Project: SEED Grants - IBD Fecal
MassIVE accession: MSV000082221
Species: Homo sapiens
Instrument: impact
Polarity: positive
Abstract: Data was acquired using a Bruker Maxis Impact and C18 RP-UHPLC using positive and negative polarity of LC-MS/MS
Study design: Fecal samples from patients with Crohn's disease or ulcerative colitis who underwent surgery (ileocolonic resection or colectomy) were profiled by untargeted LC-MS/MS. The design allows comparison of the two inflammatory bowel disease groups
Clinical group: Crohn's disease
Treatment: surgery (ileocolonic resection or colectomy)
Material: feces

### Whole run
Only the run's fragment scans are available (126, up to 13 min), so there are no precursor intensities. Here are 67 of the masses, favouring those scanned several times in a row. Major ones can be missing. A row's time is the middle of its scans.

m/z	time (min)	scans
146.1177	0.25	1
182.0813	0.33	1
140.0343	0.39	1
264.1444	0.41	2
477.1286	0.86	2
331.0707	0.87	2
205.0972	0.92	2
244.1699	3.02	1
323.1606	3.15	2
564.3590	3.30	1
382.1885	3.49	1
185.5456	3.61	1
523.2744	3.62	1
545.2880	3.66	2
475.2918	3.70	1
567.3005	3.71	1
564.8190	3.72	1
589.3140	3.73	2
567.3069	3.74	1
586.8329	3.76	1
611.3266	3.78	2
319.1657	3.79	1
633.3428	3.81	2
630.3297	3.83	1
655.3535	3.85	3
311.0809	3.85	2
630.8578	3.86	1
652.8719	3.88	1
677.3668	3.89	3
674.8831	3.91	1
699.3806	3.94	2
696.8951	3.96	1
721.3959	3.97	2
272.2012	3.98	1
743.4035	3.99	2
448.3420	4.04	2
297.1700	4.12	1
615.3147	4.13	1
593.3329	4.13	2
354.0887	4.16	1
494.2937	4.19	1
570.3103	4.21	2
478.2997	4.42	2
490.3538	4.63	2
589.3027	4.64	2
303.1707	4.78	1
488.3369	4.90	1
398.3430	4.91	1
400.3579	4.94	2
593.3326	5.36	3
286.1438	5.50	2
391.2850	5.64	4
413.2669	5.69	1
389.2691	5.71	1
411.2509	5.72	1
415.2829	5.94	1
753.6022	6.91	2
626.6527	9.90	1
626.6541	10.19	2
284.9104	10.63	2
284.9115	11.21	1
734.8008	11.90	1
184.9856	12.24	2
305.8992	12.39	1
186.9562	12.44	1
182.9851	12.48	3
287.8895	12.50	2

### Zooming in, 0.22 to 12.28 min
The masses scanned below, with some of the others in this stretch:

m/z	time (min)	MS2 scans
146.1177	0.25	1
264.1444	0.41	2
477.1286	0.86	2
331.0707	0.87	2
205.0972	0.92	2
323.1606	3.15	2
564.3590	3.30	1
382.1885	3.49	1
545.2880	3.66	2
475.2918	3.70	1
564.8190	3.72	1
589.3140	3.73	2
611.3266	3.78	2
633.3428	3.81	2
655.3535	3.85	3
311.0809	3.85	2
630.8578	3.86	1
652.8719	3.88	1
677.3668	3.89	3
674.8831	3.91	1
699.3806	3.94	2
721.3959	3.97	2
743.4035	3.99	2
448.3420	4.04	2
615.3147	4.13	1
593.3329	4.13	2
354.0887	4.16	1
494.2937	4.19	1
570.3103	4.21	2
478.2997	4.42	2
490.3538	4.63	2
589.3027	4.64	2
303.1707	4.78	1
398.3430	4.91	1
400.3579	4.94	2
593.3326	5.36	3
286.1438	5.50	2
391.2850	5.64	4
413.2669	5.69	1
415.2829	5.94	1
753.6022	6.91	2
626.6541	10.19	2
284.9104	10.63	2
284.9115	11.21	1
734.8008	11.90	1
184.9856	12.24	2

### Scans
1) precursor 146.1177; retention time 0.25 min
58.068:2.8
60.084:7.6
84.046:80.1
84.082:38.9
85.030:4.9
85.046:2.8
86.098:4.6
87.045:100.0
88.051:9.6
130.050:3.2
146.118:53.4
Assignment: Mass differences fit C3H9N to 87.045. [M]+ of C7H16NO2; best candidate, uncertain: Acetylcholine, CC(=O)OCC[N+](C)(C)C. This scan alone may not settle the call. (p = 0.53).
Structure candidates for C7H16NO2 [M]+, most likely first:
Acetylcholine, CC(=O)OCC[N+](C)(C)C, p=0.53
Deoxycarnitine, C[N+](C)(C)CCCC(=O)O, p=0.09
other, p=0.38

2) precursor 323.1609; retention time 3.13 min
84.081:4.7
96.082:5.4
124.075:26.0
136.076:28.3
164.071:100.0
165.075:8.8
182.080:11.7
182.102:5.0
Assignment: Tentative composition C16H23N2O5+. (p = 0.51)

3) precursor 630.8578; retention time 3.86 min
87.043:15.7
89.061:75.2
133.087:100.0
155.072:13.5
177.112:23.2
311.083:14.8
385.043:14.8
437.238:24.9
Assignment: Fragments with one fitting formula: 89.061 C4H9O2+, 87.043 C4H7O2+.

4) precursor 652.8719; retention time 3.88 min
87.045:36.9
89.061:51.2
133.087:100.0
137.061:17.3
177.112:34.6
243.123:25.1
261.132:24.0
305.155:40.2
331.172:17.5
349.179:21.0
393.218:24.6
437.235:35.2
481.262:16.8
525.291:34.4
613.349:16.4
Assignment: Fragments with one fitting formula: 89.061 C4H9O2+, 87.045 C4H7O2+.

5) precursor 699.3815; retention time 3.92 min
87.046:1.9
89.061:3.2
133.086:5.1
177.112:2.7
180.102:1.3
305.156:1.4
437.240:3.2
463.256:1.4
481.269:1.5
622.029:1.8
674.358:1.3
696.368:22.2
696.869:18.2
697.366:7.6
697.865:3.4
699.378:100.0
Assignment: Fragments with one fitting formula: 89.061 C4H9O2+, 87.046 C4H7O2+.

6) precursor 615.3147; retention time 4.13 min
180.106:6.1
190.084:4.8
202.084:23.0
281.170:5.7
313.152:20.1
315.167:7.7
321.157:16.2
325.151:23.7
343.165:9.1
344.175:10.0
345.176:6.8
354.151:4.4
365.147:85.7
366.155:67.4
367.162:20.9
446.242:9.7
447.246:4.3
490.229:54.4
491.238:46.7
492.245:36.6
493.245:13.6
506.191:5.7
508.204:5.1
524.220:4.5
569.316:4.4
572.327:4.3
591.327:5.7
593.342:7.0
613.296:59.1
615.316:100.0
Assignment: [M+Na]+ of C33H44N4O6; best candidate, uncertain: Urobilinogen, CCC1=C(C)C(Cc2[nH]c(Cc3[nH]c(CC4NC(=O)C(C)=C4CC)c(C)c3CCC(=O)O)c(CCC(=O)O)c2C)NC1=O. (p = 0.61). Likely class: Tetrapyrroles and derivatives.
Structure candidates for C33H44N4O6 [M+Na]+, most likely first:
Urobilinogen, CCC1=C(C)C(Cc2[nH]c(Cc3[nH]c(CC4NC(=O)C(C)=C4CC)c(C)c3CCC(=O)O)c(CCC(=O)O)c2C)NC1=O, p=0.61
CCC1=C(C)C(Cc2[nH]c(Cc3[nH]c(CC4NC(=O)C(CC)=C4C)c(C)c3CCC(=O)O)c(CCC(=O)O)c2C)NC1=O, p=0.05
other, p=0.34

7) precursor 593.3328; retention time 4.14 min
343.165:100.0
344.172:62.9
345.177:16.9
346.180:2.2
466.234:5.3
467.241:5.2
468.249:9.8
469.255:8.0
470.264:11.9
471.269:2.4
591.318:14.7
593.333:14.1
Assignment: Appears at about the same time as scan 6, and the two masses fit one molecule, C33H44N4O6, as [M+Na]+ there and [M+H]+ here. The ion is then C33H45N4O6+.
Structure candidates for C33H44N4O6 [M+H]+, most likely first:
CCC1=C(C)C(=O)NC1CC1=NC(=Cc2[nH]c(CC3NC(=O)C(CC)C3C)c(C)c2CCC(=O)O)C(CCC(=O)O)=C1C (in silico), p=0.12
CCC=C(C)C(Cc1[nH]c(C=C2N=C(CC3NC(=O)C(C)=C3CC)C(C)=C2CCC(=O)O)c(CCC(=O)O)c1C)NC=O, p=0.04
other, p=0.84

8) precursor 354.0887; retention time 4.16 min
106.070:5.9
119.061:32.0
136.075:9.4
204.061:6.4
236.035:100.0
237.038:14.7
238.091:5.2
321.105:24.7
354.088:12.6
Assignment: Likely Cc1c(OCC(F)(F)F)ccnc1CSc1nc2ccccc2[nH]1 (C16H14F3N3OS, [M+H]+). (p = 0.81). Likely class: Benzimidazoles.
Structure candidates for C16H14F3N3OS [M+H]+, most likely first:
Cc1c(OCC(F)(F)F)ccnc1CSc1nc2ccccc2[nH]1, p=0.81
other, p=0.19

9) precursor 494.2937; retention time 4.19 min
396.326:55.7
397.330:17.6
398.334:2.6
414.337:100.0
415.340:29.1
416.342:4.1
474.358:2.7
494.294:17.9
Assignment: Mass differences fit SO3 to 414.337. Ion C27H44NO5S+, likely [M+H]+ of C27H43NO5S; structure open. (p = 0.81)

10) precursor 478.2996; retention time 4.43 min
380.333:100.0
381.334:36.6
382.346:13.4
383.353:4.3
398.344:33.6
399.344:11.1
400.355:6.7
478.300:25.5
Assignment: Mass differences fit SO3 to 398.344. Tentative composition C27H44NO4S+. (p = 0.63) Likely class: Steroids and steroid derivatives.

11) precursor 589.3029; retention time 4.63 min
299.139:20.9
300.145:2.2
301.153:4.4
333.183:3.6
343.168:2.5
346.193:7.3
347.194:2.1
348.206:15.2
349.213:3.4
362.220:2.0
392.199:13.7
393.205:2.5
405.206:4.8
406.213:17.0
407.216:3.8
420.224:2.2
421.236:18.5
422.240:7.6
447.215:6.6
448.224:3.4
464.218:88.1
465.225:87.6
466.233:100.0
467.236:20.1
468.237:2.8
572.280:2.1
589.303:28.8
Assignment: Ion C33H41N4O6+, likely [M+H]+ of C33H40N4O6; structure open. (p = 0.87). Likely class: Tetrapyrroles and derivatives.
Structure candidates for C33H40N4O6 [M+H]+, most likely first:
CC=C1C(=CC2=NC(=Cc3[nH]c(CC4NC(=O)C(CC)=C4C)c(C)c3CCC(=O)O)C(CCC(=O)O)=C2C)NC(=O)C1C (in silico), p=0.13
other, p=0.87

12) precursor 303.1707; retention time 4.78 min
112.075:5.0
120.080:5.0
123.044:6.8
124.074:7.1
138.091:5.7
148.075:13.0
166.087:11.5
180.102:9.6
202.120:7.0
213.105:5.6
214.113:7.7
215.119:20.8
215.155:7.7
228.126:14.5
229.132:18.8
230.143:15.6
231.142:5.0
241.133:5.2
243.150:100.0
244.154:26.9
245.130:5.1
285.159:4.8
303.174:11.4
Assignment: Mass differences fit C2H4O2 to 243.150. [M+H]+ of C17H22N2O3; a weak lead is CCC1=C(C)C(=O)NC1=Cc1[nH]c(C)c(CCC(=O)O)c1C or something close to it. (p = 0.51). Likely class: Tetrapyrroles and derivatives.
Structure candidates for C17H22N2O3 [M+H]+, most likely first:
CCC1=C(C)C(=O)NC1=Cc1[nH]c(C)c(CCC(=O)O)c1C, p=0.20
CCC1=C(CC)C(=Cc2[nH]cc(CCC(=O)O)c2C)NC1=O, p=0.04
CCC1=C(C)C(=O)NC1=Cc1cc(C)c(CCCC(=O)O)[nH]1, p=0.03
other, p=0.73

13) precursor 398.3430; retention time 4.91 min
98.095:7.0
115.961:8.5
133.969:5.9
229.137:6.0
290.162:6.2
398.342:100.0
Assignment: Composition C27H44NO+; not identified further. This scan alone may not settle the call.

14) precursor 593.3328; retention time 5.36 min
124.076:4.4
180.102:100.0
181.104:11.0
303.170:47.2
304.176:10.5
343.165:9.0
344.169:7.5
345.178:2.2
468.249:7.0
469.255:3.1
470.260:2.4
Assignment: [M+H]+ of C33H44N4O6; best candidate, uncertain: Urobilinogen, CCC1=C(C)C(Cc2[nH]c(Cc3[nH]c(CC4NC(=O)C(C)=C4CC)c(C)c3CCC(=O)O)c(CCC(=O)O)c2C)NC1=O. (p = 0.65). Likely class: Tetrapyrroles and derivatives.
Structure candidates for C33H44N4O6 [M+H]+, most likely first:
Urobilinogen, CCC1=C(C)C(Cc2[nH]c(Cc3[nH]c(CC4NC(=O)C(C)=C4CC)c(C)c3CCC(=O)O)c(CCC(=O)O)c2C)NC1=O, p=0.65
CCC1=C(C)C(Cc2[nH]c(Cc3[nH]c(CC4NC(=O)C(CC)=C4C)c(C)c3CCC(=O)O)c(CCC(=O)O)c2C)NC1=O, p=0.06
other, p=0.29

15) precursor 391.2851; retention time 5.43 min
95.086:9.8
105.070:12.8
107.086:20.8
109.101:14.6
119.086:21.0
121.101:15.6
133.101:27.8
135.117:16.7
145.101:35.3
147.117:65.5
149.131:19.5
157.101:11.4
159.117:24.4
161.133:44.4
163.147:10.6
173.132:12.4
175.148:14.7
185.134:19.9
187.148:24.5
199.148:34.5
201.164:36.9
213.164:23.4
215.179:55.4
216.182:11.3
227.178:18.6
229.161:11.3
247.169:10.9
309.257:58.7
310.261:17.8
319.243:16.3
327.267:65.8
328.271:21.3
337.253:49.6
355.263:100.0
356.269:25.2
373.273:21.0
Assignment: 12-Ketolithocholic acid, C24H38O4, [M+H]+, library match (level 2). SMILES CC(CCC(=O)O)C1CCC2C3CCC4CC(O)CCC4(C)C3CC(=O)C12C. Compound class: Lipids and lipid-like molecules / Steroids and steroid derivatives.

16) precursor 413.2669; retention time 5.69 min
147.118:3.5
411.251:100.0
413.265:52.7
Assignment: This mass peaks at the same time as that of scan 15, and the two masses fit one molecule, C24H38O4, as [M+H]+ there and [M+Na]+ here. That would make the ion C24H38NaO4+.

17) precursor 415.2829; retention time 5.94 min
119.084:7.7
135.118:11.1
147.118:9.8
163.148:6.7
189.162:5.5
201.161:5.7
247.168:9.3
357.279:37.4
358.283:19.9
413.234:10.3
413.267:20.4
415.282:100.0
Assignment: [M+Na]+ of C24H40O4; probably Deoxycholic acid, CC(CCC(=O)O)C1CCC2C3CCC4CC(O)CCC4(C)C3CC(O)C12C or a near isomer. (p = 0.72). Likely class: Steroids and steroid derivatives.
Structure candidates for C24H40O4 [M+Na]+, most likely first:
Deoxycholic acid, CC(CCC(=O)O)C1CCC2C3CCC4CC(O)CCC4(C)C3CC(O)C12C, p=0.36
CC(CCC(=O)O)C1CCC2C3CCC4CC(O)CCC4(C)C3C(O)CC12C, p=0.12
11beta,12beta-Dihydroxy-5beta-cholan-24-oic Acid, CC(CCC(=O)O)C1CCC2C3CCC4CCCCC4(C)C3C(O)C(O)C12C, p=0.08
1beta,3alpha-Dihydroxy-5beta-cholan-24-oic Acid, CC(CCC(=O)O)C1CCC2C3CCC4CC(O)CC(O)C4(C)C3CCC12C, p=0.06
CC(CCC(=O)O)C1CC(O)C2C3CCC4CC(O)CCC4(C)C3CCC12C, p=0.05
other, p=0.33

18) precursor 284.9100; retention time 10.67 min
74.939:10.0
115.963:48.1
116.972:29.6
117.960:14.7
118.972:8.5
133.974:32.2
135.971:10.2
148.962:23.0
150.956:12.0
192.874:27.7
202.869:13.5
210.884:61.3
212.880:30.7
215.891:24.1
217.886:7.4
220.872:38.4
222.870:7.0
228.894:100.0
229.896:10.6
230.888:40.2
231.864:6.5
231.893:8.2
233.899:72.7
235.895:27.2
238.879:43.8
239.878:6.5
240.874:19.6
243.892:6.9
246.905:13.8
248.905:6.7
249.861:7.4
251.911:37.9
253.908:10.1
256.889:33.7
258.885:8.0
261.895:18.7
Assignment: Reads as inorganic or metal-containing ion. (p = 0.80)

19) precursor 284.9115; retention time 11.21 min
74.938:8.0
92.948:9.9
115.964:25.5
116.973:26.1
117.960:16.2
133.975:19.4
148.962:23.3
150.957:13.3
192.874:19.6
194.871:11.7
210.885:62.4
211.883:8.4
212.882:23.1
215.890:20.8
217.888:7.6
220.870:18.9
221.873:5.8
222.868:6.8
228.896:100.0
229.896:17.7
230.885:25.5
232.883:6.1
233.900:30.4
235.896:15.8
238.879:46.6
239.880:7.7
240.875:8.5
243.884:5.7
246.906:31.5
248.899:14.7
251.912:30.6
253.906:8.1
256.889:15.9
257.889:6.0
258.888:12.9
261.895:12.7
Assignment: Reads as inorganic or metal-containing ion. (p = 0.80)

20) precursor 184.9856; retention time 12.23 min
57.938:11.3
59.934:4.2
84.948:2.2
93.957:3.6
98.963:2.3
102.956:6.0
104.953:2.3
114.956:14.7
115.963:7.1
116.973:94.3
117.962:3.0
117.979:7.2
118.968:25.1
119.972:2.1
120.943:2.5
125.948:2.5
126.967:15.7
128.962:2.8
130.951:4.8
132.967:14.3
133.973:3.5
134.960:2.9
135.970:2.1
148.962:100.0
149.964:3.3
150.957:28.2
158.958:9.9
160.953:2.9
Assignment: Reads as inorganic or metal-containing ion. (p = 0.80)

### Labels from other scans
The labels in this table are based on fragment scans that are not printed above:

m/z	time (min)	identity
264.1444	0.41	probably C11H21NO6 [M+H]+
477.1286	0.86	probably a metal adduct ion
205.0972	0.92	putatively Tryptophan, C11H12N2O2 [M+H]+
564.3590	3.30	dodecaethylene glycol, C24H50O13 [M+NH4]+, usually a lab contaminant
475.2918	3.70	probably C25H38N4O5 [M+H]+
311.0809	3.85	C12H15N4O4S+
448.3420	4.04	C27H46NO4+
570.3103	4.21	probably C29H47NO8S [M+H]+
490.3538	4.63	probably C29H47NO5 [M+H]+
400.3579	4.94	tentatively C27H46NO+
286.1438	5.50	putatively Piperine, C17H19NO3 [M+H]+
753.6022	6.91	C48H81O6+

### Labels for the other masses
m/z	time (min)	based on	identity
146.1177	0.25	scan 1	tentatively Acetylcholine, C7H16NO2 [M]+
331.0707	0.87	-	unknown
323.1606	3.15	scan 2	tentatively C16H23N2O5+
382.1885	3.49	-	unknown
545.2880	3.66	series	likely a PEG-type polymer or detergent, in a series with steps of C2H4O
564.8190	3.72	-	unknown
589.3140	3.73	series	likely a PEG-type polymer or detergent, in a series with steps of C2H4O
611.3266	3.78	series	likely a PEG-type polymer or detergent, in a series with steps of C2H4O
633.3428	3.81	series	likely a PEG-type polymer or detergent, in a series with steps of C2H4O
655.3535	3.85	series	likely a PEG-type polymer or detergent, in a series with steps of C2H4O
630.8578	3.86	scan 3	unknown
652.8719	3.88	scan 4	unknown
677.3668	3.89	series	likely a PEG-type polymer or detergent, in a series with steps of C2H4O
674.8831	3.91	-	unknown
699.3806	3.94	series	likely a PEG-type polymer or detergent, in a series with steps of C2H4O
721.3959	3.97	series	likely a PEG-type polymer or detergent, in a series with steps of C2H4O
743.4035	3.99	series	likely a PEG-type polymer or detergent, in a series with steps of C2H4O
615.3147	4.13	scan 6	tentatively Urobilinogen, C33H44N4O6 [M+Na]+
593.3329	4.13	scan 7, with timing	probably [M+H]+ of the molecule that gives 615.3147 (tentatively Urobilinogen)
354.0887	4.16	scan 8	likely Cc1c(OCC(F)(F)F)ccnc1CSc1nc2ccccc2[nH]1, C16H14F3N3OS [M+H]+
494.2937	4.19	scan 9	probably C27H43NO5S [M+H]+
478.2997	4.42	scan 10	tentatively C27H44NO4S+
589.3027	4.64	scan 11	probably C33H40N4O6 [M+H]+
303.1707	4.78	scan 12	tentatively CCC1=C(C)C(=O)NC1=Cc1[nH]c(C)c(CCC(=O)O)c1C or an isomer, C17H22N2O3 [M+H]+
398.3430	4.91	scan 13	probably C27H44NO+
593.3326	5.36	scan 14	tentatively Urobilinogen, C33H44N4O6 [M+H]+
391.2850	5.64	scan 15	putatively 12-Ketolithocholic acid, C24H38O4 [M+H]+
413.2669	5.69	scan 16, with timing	probably [M+Na]+ of the molecule that gives 391.2850 (putatively 12-Ketolithocholic acid)
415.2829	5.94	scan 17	likely Deoxycholic acid or an isomer, C24H40O4 [M+Na]+
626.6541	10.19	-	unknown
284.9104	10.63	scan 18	probably an inorganic or metal-containing ion
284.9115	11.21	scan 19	probably an inorganic or metal-containing ion
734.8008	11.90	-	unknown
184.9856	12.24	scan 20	probably an inorganic or metal-containing ion

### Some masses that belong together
- At 4.13 min, 2 masses probably come from one molecule, tentatively Urobilinogen (C33H44N4O6): 615.3147 [M+Na]+ and 593.3329 [M+H]+.
- At 5.64 min, 2 masses probably come from one molecule, putatively 12-Ketolithocholic acid (C24H38O4): 391.2850 [M+H]+ and 413.2669 [M+Na]+.